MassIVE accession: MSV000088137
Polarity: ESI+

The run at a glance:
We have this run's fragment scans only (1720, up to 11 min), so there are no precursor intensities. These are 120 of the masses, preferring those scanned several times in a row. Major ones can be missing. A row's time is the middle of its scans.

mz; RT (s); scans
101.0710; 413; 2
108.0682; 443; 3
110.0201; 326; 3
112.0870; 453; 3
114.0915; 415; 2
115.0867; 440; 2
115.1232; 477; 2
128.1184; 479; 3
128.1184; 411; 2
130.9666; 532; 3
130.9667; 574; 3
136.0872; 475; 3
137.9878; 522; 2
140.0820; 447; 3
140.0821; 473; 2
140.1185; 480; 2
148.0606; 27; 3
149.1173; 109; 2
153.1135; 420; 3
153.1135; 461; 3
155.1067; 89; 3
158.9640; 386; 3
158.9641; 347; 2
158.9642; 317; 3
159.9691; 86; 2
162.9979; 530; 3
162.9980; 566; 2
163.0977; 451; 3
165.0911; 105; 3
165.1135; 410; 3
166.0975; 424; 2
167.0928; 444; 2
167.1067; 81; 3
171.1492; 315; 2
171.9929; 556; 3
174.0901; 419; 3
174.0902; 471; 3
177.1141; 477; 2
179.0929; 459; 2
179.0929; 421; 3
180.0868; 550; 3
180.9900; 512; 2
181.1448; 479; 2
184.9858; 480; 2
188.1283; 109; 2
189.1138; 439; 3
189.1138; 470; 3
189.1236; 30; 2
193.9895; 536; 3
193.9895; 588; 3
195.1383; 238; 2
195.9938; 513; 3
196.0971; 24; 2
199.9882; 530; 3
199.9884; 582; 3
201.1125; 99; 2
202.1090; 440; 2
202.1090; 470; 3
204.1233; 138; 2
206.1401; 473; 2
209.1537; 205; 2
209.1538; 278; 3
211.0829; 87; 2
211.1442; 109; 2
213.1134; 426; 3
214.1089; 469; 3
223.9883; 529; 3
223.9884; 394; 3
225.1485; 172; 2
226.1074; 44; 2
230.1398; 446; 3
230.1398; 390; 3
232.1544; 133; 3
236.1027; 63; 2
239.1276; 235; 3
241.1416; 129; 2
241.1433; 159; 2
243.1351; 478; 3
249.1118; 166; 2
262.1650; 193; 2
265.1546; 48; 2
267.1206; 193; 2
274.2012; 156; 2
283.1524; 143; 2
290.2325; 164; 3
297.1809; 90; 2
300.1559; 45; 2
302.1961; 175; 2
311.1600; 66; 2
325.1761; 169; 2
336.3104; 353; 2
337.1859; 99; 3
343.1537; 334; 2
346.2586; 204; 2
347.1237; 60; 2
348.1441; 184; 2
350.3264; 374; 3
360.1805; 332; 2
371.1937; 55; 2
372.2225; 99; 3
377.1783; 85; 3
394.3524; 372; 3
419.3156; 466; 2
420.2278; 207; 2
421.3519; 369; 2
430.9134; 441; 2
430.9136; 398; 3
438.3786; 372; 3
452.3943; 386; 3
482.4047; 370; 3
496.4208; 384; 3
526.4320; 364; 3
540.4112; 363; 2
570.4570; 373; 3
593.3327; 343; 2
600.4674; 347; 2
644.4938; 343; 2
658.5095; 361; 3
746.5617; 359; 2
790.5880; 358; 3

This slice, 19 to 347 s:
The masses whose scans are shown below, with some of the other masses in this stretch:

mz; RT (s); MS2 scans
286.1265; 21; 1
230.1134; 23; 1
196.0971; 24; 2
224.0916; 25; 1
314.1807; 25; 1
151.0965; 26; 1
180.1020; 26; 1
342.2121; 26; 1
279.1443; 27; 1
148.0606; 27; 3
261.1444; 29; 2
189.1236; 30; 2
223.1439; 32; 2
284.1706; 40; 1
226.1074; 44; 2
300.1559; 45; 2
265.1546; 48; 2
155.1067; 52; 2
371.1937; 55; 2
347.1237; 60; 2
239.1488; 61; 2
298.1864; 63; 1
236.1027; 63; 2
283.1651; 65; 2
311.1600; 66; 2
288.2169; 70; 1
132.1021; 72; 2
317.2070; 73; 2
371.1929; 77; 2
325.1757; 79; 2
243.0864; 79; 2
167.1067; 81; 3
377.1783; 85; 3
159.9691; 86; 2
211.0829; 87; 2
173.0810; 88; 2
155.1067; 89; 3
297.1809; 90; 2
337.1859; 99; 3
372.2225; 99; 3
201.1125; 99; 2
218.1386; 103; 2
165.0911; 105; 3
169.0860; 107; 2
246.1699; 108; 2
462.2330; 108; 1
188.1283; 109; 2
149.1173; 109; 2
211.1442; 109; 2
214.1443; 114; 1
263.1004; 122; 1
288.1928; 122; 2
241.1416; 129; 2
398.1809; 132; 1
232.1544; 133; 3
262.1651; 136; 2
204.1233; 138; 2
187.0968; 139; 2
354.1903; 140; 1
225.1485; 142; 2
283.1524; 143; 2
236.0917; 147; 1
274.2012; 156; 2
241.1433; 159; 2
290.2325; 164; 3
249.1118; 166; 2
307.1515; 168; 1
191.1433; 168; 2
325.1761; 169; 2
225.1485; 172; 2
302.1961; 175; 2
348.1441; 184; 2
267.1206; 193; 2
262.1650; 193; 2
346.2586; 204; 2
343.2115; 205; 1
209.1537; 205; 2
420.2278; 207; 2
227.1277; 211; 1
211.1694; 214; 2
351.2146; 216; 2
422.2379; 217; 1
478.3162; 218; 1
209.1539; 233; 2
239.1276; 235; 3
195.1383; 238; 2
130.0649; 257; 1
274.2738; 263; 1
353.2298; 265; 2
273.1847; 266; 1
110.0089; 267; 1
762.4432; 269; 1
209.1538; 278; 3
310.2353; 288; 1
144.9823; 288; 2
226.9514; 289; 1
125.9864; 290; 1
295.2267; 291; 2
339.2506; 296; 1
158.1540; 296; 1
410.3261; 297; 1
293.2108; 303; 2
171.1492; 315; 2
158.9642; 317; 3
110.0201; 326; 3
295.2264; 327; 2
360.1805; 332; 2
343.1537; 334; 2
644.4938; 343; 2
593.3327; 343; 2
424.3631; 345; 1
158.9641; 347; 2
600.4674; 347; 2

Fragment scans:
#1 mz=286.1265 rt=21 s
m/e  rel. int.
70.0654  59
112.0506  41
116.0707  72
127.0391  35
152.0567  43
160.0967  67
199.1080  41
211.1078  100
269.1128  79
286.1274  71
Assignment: The ion is C11H21NNaO6+. This ion alone may not settle the call.

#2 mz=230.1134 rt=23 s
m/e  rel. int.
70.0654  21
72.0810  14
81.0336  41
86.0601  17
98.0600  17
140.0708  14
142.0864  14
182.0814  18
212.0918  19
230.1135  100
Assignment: Ion C9H16N3O4+, likely [M+H]+ of C9H15N3O4; structure open. (p = 0.83).
Annotated peaks:
  70.0654 C4H8N+
  72.0810 C4H10N+
  81.0336 C5H5O+
  86.0601 C4H8NO+
  98.0600 C5H8NO+
  140.0708 C7H10NO2+ loss of C2H6N2O2
  142.0864 C7H12NO2+ loss of C2H4N2O2
  230.1135 C9H16N3O4+ (precursor)

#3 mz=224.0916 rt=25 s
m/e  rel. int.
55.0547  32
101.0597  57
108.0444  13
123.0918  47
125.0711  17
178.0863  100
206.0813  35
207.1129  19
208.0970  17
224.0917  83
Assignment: Ion C11H14NO4+, likely [M+H]+ of C11H13NO4; structure open. (p = 0.81).
Annotated peaks:
  55.0547 C4H7+
  101.0597 C5H9O2+
  108.0444 C6H6NO+
  178.0863 C10H12NO2+ loss of CH2O2
  206.0813 C11H12NO3+ loss of H2O
  224.0917 C11H14NO4+ (precursor)

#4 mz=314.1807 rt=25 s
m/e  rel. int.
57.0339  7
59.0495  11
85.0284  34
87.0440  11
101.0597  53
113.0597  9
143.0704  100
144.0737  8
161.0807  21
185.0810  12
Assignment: Ion C12H28NO8+, likely [M+NH4]+ of C12H24O8; structure open. (p = 0.81).
Annotated peaks:
  57.0339 C3H5O+
  59.0495 C3H7O+
  85.0284 C4H5O2+
  87.0440 C4H7O2+
  101.0597 C5H9O2+
  113.0597 C6H9O2+
  143.0704 C7H11O3+
  161.0807 C7H13O4+
  185.0810 C9H13O4+

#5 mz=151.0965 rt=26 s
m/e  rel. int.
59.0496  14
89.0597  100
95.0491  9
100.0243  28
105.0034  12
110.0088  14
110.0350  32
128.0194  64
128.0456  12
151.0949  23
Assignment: Likely Triethylene glycol, OCCOCCOCCO (C6H14O4, [M+H]+).

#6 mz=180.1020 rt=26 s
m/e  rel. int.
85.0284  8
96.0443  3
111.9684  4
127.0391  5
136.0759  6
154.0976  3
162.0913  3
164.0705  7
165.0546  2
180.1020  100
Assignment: Neutral losses: H2O to 162.0913. Candidate ion formulas, none certain: C10H14NO2+, score 0.74. Top candidate: [M+H]+ of C10H13NO2. If C10H14NO2+: fragment formulas: 164.0705 C9H10NO2+, 162.0913 C10H12NO+, 136.0759 C8H10NO+, 96.0443 C5H6NO+, 85.0284 C4H5O2+.

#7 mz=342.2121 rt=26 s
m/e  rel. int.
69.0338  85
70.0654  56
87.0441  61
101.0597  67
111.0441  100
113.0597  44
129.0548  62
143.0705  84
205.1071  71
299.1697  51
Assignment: Candidate ion formulas, none certain: C14H32NO8+, score 0.83. If C14H32NO8+: peaks explained: 299.1697 C12H27O8+, 143.0705 C7H11O3+, 129.0548 C6H9O3+, 113.0597 C6H9O2+, 111.0441 C6H7O2+, 101.0597 C5H9O2+, 87.0441 C4H7O2+, 69.0338 C4H5O+.

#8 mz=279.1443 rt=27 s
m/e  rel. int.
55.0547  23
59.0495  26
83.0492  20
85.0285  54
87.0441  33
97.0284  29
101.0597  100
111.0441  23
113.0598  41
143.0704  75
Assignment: Comes out with scan 4, and the two masses fit one molecule, C12H24O8, as [M+NH4]+ there and [M+H-H2O]+ here. Going by this scan only: Small ions: 143.0704 C7H11O3+, 113.0598 C6H9O2+, 101.0597 C5H9O2+, 87.0441 C4H7O2+, 85.0285 C4H5O2+, 83.0492 C5H7O+, 59.0495 C3H7O+, 55.0547 C4H7+.

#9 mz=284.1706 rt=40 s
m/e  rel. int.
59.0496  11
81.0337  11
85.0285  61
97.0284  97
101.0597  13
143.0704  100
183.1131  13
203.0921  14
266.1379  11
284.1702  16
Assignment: Candidate ion formulas, none certain: C11H26NO7+, score 0.63. If C11H26NO7+: peaks explained: 203.0921 C9H15O5+, 143.0704 C7H11O3+, 101.0597 C5H9O2+, 97.0284 C5H5O2+, 85.0285 C4H5O2+, 81.0337 C5H5O+, 59.0496 C3H7O+.

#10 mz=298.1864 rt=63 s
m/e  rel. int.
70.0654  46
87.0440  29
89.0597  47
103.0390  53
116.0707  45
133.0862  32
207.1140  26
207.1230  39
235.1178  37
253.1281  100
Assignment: The ion is C12H28NO7+. (p = 0.95).
Annotated peaks:
  87.0440 C4H7O2+
  89.0597 C4H9O2+
  103.0390 C4H7O3+
  133.0862 C6H13O3+
  207.1230 C9H19O5+ loss of C3H9NO2
  235.1178 C10H19O6+
  253.1281 C10H21O7+ loss of C2H7N

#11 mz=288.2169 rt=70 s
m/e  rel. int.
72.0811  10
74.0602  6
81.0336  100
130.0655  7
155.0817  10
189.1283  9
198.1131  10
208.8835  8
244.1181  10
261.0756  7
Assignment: The ion is C15H30NO4+. (p = 0.95).
Annotated peaks:
  72.0811 C4H10N+
  74.0602 C3H8NO+
  81.0336 C5H5O+
  130.0655 C9H8N+
  189.1283 C13H17O+

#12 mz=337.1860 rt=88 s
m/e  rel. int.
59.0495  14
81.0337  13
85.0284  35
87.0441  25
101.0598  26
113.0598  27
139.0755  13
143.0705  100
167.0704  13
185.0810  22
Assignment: Candidate ion formulas, none certain: C15H29O8+, score 0.79. Top candidate: [M+H]+ of C15H28O8. If C15H29O8+: assigned ions: 185.0810 C9H13O4+, 167.0704 C9H11O3+, 143.0705 C7H11O3+, 139.0755 C8H11O2+, 113.0598 C6H9O2+, 101.0598 C5H9O2+, 87.0441 C4H7O2+, 85.0284 C4H5O2+, 81.0337 C5H5O+, 59.0495 C3H7O+.

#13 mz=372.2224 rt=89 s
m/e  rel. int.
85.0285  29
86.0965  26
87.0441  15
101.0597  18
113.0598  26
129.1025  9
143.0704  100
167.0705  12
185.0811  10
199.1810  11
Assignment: Ion formula probably C15H34NO9+. (p = 0.64).
Annotated peaks:
  85.0285 C4H5O2+
  87.0441 C4H7O2+
  101.0597 C5H9O2+
  113.0598 C6H9O2+
  143.0704 C7H11O3+
  167.0705 C9H11O3+
  185.0811 C9H13O4+

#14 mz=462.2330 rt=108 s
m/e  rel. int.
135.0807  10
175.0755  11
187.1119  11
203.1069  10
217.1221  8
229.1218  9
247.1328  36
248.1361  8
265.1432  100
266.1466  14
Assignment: [M+NH4]+ of C21H32O10; a weak lead is dihydrophaseic acid 4-O-glucoside, CC(C=CC1(O)C2(C)COC1(C)CC(OC1OC(CO)C(O)C(O)C1O)C2)=CC(=O)O or something close to it. (p = 0.67).
Candidates for C21H32O10 [M+NH4]+, with the chance of each:
  dihydrophaseic acid 4-O-glucoside, CC(C=CC1(O)C2(C)COC1(C)CC(OC1OC(CO)C(O)C(O)C1O)C2)=CC(=O)O 21%
  CC1C2(OC3OC(CO)C(O)C(O)C3O)CC34CC(=O)OC3(CC(O)C4C)C1(C)CO2 11%
  none of these 68%
Annotated peaks:
  135.0807 C9H11O+
  175.0755 C11H11O2+
  187.1119 C13H15O+
  203.1069 C13H15O2+
  217.1221 C14H17O2+
  229.1218 C15H17O2+
  247.1328 C15H19O3+
  265.1432 C15H21O4+

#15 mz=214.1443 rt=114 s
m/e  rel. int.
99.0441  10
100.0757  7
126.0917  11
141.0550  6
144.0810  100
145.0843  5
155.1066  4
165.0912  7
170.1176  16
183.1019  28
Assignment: Ion formula probably C11H20NO3+. This scan alone may not settle the call. (p = 0.84).
Annotated peaks:
  99.0441 C5H7O2+
  141.0550 C7H9O3+ loss of C4H11N
  155.1066 C9H15O2+ loss of C2H5NO
  165.0912 C10H13O2+
  170.1176 C9H16NO2+ loss of C2H4O
  183.1019 C10H15O3+ loss of CH5N

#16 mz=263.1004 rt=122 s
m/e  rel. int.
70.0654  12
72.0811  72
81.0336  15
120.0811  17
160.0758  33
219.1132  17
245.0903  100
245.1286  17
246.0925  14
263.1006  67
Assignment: The ion is C11H16N2NaO4+. This ion alone may not settle the call. (p = 0.92).
Annotated peaks:
  70.0654 C4H8N+
  72.0811 C4H10N+
  81.0336 C5H5O+
  120.0811 C8H10N+
  160.0758 C10H10NO+
  245.0903 C11H14N2NaO3+ loss of H2O
  263.1006 C11H16N2NaO4+ (precursor)

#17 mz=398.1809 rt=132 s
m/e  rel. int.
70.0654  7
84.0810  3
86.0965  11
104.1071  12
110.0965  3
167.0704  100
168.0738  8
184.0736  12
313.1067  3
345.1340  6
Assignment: Ion C19H28NO8+, likely [M+NH4]+ of C19H24O8; structure open. (p = 0.93).
Candidates for C19H24O8 [M+NH4]+, with the chance of each:
  1,2-bis(4-hydroxy-3,5-dimethoxyphenyl)propane-1,3-diol, COc1cc(C(O)C(CO)c2cc(OC)c(O)c(OC)c2)cc(OC)c1O 8%
  COc1cc(CO)ccc1OC(CO)C(O)c1cc(OC)c(O)c(OC)c1 5%
  none of these 87%
Annotated peaks:
  167.0704 C9H11O3+
  345.1340 C19H21O6+ loss of 2 H2O + NH3

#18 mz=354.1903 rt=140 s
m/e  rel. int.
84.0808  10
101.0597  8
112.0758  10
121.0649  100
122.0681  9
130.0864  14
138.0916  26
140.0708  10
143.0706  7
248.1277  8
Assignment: Ion C18H28NO6+, likely [M+H]+ of C18H27NO6; structure open. (p = 0.90).
Annotated peaks:
  84.0808 C5H10N+
  101.0597 C5H9O2+
  112.0758 C6H10NO+
  121.0649 C8H9O+
  130.0864 C6H12NO2+
  138.0916 C8H12NO+
  140.0708 C7H10NO2+
  143.0706 C7H11O3+
  248.1277 C14H18NO3+

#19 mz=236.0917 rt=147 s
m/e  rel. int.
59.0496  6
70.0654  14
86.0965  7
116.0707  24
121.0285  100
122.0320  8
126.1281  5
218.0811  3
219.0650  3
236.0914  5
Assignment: Ion C12H14NO4+, likely [M+H]+ of C12H13NO4; structure open. (p = 0.95).
Annotated peaks:
  59.0496 C3H7O+
  70.0654 C4H8N+
  116.0707 C5H10NO2+
  121.0285 C7H5O2+
  236.0914 C12H14NO4+ (precursor)

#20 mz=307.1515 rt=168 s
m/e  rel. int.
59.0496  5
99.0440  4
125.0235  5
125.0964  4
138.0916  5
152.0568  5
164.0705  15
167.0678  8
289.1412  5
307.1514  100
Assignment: Level 4: C13H18N6O3 | [M+H]+.
Annotated peaks:
  59.0496 C3H7O+
  99.0440 C5H7O2+
  125.0235 C6H5O3+
  125.0964 C8H13O+
  138.0916 C8H12NO+
  152.0568 C5H6N5O+
  164.0705 C9H10NO2+
  289.1412 C13H17N6O2+ loss of H2O
  307.1514 C13H19N6O3+ (precursor)

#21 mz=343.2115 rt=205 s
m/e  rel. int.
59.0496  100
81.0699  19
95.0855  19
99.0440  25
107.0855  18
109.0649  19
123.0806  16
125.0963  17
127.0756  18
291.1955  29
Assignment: Ion formula probably C18H31O6+. (p = 0.78).
Annotated peaks:
  59.0496 C3H7O+
  81.0699 C6H9+
  95.0855 C7H11+
  99.0440 C5H7O2+
  107.0855 C8H11+
  109.0649 C7H9O+
  123.0806 C8H11O+
  125.0963 C8H13O+
  127.0756 C7H11O2+

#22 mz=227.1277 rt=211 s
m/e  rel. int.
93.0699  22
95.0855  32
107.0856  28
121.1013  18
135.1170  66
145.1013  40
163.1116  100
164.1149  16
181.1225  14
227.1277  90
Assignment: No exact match. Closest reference: Dihydroactinidiolide, CC1(C)CCCC2(C)OC(=O)C=C12 ([M+H]+ 181.1223), shifted by +46.0055 (+CH2O2). Likely C12H18O4, observed as [M+H]+. Treat the relationship as a lead only.
Annotated peaks:
  93.0699 C7H9+
  95.0855 C7H11+
  107.0856 C8H11+
  121.1013 C9H13+
  135.1170 C10H15+ loss of C2H4O4
  145.1013 C11H13+
  163.1116 C11H15O+ loss of CH2O2 + H2O
  181.1225 C11H17O2+ loss of CH2O2
  227.1277 C12H19O4+ (precursor)

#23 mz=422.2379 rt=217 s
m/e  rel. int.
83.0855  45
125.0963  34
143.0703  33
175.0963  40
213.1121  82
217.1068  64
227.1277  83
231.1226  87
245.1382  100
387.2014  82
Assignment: The ion is C19H36NO9+. (p = 1.00). Class: Glycerolipids.
Annotated peaks:
  83.0855 C6H11+
  125.0963 C8H13O+
  143.0703 C7H11O3+
  175.0963 C8H15O4+
  213.1121 C11H17O4+
  217.1068 C10H17O5+
  227.1277 C12H19O4+
  231.1226 C11H19O5+
  245.1382 C12H21O5+
  387.2014 C19H31O8+ loss of H2O + NH3

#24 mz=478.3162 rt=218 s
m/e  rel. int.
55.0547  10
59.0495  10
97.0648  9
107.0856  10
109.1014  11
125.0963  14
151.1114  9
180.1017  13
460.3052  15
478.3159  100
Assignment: Ion formula probably C27H44NO6+. (p = 0.62).
Annotated peaks:
  55.0547 C4H7+
  59.0495 C3H7O+
  97.0648 C6H9O+
  107.0856 C8H11+
  109.1014 C8H13+
  125.0963 C8H13O+
  151.1114 C10H15O+
  180.1017 C10H14NO2+
  460.3052 C27H42NO5+ loss of H2O
  478.3159 C27H44NO6+ (precursor)

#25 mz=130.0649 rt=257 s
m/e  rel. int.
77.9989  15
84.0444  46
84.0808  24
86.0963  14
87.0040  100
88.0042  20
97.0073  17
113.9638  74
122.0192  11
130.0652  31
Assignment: Ion formula probably C9H8N+. Possibly formed in the source. Some main peaks are unassigned, so the spectrum may be mixed.

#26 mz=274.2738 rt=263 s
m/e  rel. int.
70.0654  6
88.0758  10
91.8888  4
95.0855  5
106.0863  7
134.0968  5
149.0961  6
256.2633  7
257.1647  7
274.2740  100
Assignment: The ion is C16H36NO2+. (p = 1.00).
Annotated peaks:
  95.0855 C7H11+
  256.2633 C16H34NO+ loss of H2O
  274.2740 C16H36NO2+ (precursor)

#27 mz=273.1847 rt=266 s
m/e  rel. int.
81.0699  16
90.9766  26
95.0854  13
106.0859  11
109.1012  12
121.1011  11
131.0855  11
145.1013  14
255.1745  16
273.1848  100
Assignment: The ion is C18H25O2+. (p = 0.97).
Annotated peaks:
  81.0699 C6H9+
  95.0854 C7H11+
  109.1012 C8H13+
  121.1011 C9H13+
  131.0855 C10H11+
  145.1013 C11H13+
  255.1745 C18H23O+ loss of H2O
  273.1848 C18H25O2+ (precursor)

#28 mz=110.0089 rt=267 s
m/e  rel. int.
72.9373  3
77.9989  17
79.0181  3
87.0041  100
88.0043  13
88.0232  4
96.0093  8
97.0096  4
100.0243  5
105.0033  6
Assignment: Reads as magnesium adduct ion (MgC3H4NO2+). (p = 0.94)

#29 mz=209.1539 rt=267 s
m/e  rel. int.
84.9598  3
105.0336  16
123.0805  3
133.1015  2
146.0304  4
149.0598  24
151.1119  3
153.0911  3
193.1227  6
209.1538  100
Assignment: Ion formula probably C13H21O2+.

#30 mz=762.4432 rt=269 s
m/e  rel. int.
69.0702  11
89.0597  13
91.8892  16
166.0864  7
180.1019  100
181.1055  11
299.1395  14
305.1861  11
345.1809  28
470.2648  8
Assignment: Small ions: 89.0597 C4H9O2+, 69.0702 C5H9+.

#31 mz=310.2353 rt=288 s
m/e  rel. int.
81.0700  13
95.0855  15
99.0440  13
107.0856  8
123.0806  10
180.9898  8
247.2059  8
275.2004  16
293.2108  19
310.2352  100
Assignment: The ion is C16H33NNaO3+. This ion alone may not settle the call.

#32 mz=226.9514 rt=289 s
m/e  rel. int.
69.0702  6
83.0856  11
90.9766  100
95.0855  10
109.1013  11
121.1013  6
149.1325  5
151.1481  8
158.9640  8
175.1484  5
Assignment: Likely salt cluster ion. (p = 0.94)

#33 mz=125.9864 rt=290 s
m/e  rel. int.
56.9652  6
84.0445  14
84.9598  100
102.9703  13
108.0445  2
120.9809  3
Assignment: Reads as calcium adduct ion (CaC3H4NO2+). (p = 0.65)

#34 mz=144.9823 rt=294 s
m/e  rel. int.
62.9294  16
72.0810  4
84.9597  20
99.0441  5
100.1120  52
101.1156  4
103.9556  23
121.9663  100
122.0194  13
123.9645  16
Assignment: Likely inorganic or metal-containing ion. This scan alone may not settle the call. (p = 0.78)

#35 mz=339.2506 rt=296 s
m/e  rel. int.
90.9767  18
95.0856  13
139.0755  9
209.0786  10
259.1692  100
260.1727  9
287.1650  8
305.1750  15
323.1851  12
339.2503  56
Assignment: Ion formula probably C18H36NaO4+. This scan alone may not settle the call.

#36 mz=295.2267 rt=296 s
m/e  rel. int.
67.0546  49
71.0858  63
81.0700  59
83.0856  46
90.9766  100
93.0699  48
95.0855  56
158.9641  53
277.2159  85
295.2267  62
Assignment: Ion C18H31O3+, likely [M+H]+ of C18H30O3; structure open. (p = 0.84).
Annotated peaks:
  67.0546 C5H7+
  71.0858 C5H11+
  81.0700 C6H9+
  83.0856 C6H11+
  93.0699 C7H9+
  95.0855 C7H11+
  277.2159 C18H29O2+ loss of H2O
  295.2267 C18H31O3+ (precursor)

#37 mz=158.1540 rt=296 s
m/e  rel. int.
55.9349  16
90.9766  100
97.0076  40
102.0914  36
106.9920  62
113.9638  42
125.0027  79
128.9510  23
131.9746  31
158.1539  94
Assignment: Ion formula probably C9H20NO+. Some main peaks are unassigned, so the spectrum may be mixed.

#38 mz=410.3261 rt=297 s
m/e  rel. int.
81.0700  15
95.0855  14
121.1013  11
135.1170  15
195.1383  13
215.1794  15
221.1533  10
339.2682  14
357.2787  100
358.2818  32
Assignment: [M+NH4]+ of C24H40O4; probably Deoxycholic acid, CC(CCC(=O)O)C1CCC2C3CCC4CC(O)CCC4(C)C3CC(O)C12C or a near isomer. (p = 0.85).
Candidates for C24H40O4 [M+NH4]+, with the chance of each:
  Deoxycholic acid, CC(CCC(=O)O)C1CCC2C3CCC4CC(O)CCC4(C)C3CC(O)C12C 41%
  Hyodeoxycholic acid, CC(CCC(=O)O)C1CCC2C3CC(O)C4CC(O)CCC4(C)C3CCC12C 8%
  ChenoDeoxyCholic acid, CC(CCC(=O)O)C1CCC2C3C(O)CC4CC(O)CCC4(C)C3CCC12C 8%
  CC(CCC(=O)O)C1CCC2C3CCC4CC(O)CCC4(C)C3C(O)CC12C 4%
  11beta,12beta-Dihydroxy-5beta-cholan-24-oic Acid, CC(CCC(=O)O)C1CCC2C3CCC4CCCCC4(C)C3C(O)C(O)C12C 4%
  none of these 35%
Annotated peaks:
  81.0700 C6H9+
  95.0855 C7H11+
  121.1013 C9H13+
  135.1170 C10H15+
  195.1383 C12H19O2+
  215.1794 C16H23+
  221.1533 C14H21O2+
  339.2682 C24H35O+
  357.2787 C24H37O2+ loss of 2 H2O + NH3

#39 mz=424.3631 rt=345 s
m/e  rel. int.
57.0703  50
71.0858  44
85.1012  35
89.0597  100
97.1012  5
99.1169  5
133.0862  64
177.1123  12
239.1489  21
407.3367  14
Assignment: Ion C22H50NO6+, likely [M+NH4]+ of C22H46O6; structure open. (p = 0.91). Class: Organooxygen compounds.
Annotated peaks:
  57.0703 C4H9+
  71.0858 C5H11+
  85.1012 C6H13+
  97.1012 C7H13+
  99.1169 C7H15+
  239.1489 C10H23O6+
  407.3367 C22H47O6+ loss of NH3

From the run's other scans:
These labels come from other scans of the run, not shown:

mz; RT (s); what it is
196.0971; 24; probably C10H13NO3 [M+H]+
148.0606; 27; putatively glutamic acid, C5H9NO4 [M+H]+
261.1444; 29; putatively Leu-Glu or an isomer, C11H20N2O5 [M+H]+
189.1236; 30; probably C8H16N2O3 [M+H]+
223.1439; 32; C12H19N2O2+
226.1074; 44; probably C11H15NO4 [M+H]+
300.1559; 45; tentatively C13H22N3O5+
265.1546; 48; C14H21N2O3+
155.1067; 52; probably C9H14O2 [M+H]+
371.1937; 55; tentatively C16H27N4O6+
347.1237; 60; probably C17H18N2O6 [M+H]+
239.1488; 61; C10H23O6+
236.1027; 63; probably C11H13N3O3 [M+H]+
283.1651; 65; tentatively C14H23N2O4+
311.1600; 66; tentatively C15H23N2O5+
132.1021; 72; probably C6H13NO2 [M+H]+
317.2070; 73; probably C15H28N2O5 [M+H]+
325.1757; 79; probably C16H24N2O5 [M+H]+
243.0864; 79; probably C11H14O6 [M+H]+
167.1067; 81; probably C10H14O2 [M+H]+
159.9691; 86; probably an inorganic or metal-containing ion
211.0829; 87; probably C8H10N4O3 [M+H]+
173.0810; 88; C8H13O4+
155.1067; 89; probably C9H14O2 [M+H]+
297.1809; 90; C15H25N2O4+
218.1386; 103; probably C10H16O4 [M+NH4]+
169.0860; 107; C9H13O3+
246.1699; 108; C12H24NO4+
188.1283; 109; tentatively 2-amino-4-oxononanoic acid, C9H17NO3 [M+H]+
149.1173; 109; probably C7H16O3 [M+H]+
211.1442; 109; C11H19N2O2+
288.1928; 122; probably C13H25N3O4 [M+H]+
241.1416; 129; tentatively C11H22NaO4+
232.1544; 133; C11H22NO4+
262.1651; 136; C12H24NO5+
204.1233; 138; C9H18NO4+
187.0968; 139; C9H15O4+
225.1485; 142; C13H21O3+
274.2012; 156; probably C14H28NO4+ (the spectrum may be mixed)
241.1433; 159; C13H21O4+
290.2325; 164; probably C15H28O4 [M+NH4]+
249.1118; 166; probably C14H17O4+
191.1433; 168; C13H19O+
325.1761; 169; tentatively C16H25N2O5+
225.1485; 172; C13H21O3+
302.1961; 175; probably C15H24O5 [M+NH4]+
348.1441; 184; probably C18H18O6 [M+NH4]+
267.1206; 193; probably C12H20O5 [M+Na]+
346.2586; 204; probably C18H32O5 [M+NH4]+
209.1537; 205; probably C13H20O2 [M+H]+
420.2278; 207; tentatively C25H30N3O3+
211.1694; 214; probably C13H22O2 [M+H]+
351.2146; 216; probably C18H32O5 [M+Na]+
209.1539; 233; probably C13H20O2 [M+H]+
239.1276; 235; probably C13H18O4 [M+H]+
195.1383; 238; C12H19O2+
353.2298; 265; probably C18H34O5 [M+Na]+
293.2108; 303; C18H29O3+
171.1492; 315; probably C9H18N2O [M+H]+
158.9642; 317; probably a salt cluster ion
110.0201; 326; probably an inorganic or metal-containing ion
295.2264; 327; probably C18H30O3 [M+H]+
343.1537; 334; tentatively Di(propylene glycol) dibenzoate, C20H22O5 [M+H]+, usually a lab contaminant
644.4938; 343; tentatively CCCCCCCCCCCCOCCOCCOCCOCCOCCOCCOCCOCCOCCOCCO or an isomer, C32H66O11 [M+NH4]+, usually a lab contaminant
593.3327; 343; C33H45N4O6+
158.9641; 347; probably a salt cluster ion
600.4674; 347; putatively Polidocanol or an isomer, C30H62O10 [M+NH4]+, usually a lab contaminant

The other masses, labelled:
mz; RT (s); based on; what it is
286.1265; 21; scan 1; probably C11H21NNaO6+
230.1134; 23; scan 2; probably C9H15N3O4 [M+H]+
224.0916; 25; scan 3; probably C11H13NO4 [M+H]+
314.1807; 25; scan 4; probably C12H24O8 [M+NH4]+
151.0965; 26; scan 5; likely Triethylene glycol, C6H14O4 [M+H]+, usually a lab contaminant
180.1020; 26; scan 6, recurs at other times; not assigned (perhaps background, or a peak's tail)
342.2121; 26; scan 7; not assigned
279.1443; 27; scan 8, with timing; probably [M+H-H2O]+ of the molecule that gives 314.1807 (C12H24O8)
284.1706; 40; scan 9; not assigned
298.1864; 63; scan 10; C12H28NO7+
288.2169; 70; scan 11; C15H30NO4+
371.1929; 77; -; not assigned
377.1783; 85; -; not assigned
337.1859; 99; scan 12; not assigned
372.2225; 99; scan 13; tentatively C15H34NO9+
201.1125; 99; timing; probably [M+H]+ of the molecule that gives 218.1386 (C10H16O4)
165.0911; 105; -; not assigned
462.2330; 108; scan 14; tentatively dihydrophaseic acid 4-O-glucoside or an isomer, C21H32O10 [M+NH4]+
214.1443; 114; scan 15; tentatively C11H20NO3+
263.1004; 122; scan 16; probably C11H16N2NaO4+
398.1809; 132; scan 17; probably C19H24O8 [M+NH4]+
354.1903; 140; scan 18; probably C18H27NO6 [M+H]+
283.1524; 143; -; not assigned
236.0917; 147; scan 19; probably C12H13NO4 [M+H]+
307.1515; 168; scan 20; probably C13H18N6O3 [M+H]+
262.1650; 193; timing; probably [M+NH4]+ of the molecule that gives 267.1206 (C12H20O5)
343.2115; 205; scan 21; tentatively C18H31O6+
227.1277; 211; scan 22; probably C12H18O4 [M+H]+
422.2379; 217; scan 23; C19H36NO9+
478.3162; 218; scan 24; tentatively C27H44NO6+
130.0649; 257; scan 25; tentatively C9H8N+ (the spectrum may be mixed)
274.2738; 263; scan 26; C16H36NO2+
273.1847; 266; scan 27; C18H25O2+
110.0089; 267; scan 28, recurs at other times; probably a magnesium adduct ion (perhaps background, or a peak's tail)
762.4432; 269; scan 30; not assigned
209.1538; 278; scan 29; tentatively C13H21O2+
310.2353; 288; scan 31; probably C16H33NNaO3+
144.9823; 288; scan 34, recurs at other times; probably an inorganic or metal-containing ion (perhaps background, or a peak's tail)
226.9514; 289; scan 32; probably a salt cluster ion
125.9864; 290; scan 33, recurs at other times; probably a calcium adduct ion (perhaps background, or a peak's tail)
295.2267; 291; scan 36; probably C18H30O3 [M+H]+
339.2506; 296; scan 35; tentatively C18H36NaO4+
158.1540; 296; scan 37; tentatively C9H20NO+ (the spectrum may be mixed)
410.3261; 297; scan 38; likely Deoxycholic acid or an isomer, C24H40O4 [M+NH4]+
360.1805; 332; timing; probably [M+NH4]+ of the molecule that gives 343.1537 (tentatively Di(propylene glycol) dibenzoate), usually a lab contaminant
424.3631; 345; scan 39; probably C22H46O6 [M+NH4]+, in a PEG-type series, so probably a contaminant

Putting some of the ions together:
- At 25 s, 2 masses probably come from one molecule, C12H24O8: 314.1807 [M+NH4]+ and 279.1443 [M+H-H2O]+.
- At 103 s, 2 masses probably come from one molecule, C10H16O4: 218.1386 [M+NH4]+ and 201.1125 [M+H]+.
- At 193 s, 2 masses probably come from one molecule, C12H20O5: 267.1206 [M+Na]+ and 262.1650 [M+NH4]+.
- At 334 s, 2 masses probably come from one molecule, tentatively Di(propylene glycol) dibenzoate (C20H22O5), usually a lab contaminant: 343.1537 [M+H]+ and 360.1805 [M+NH4]+.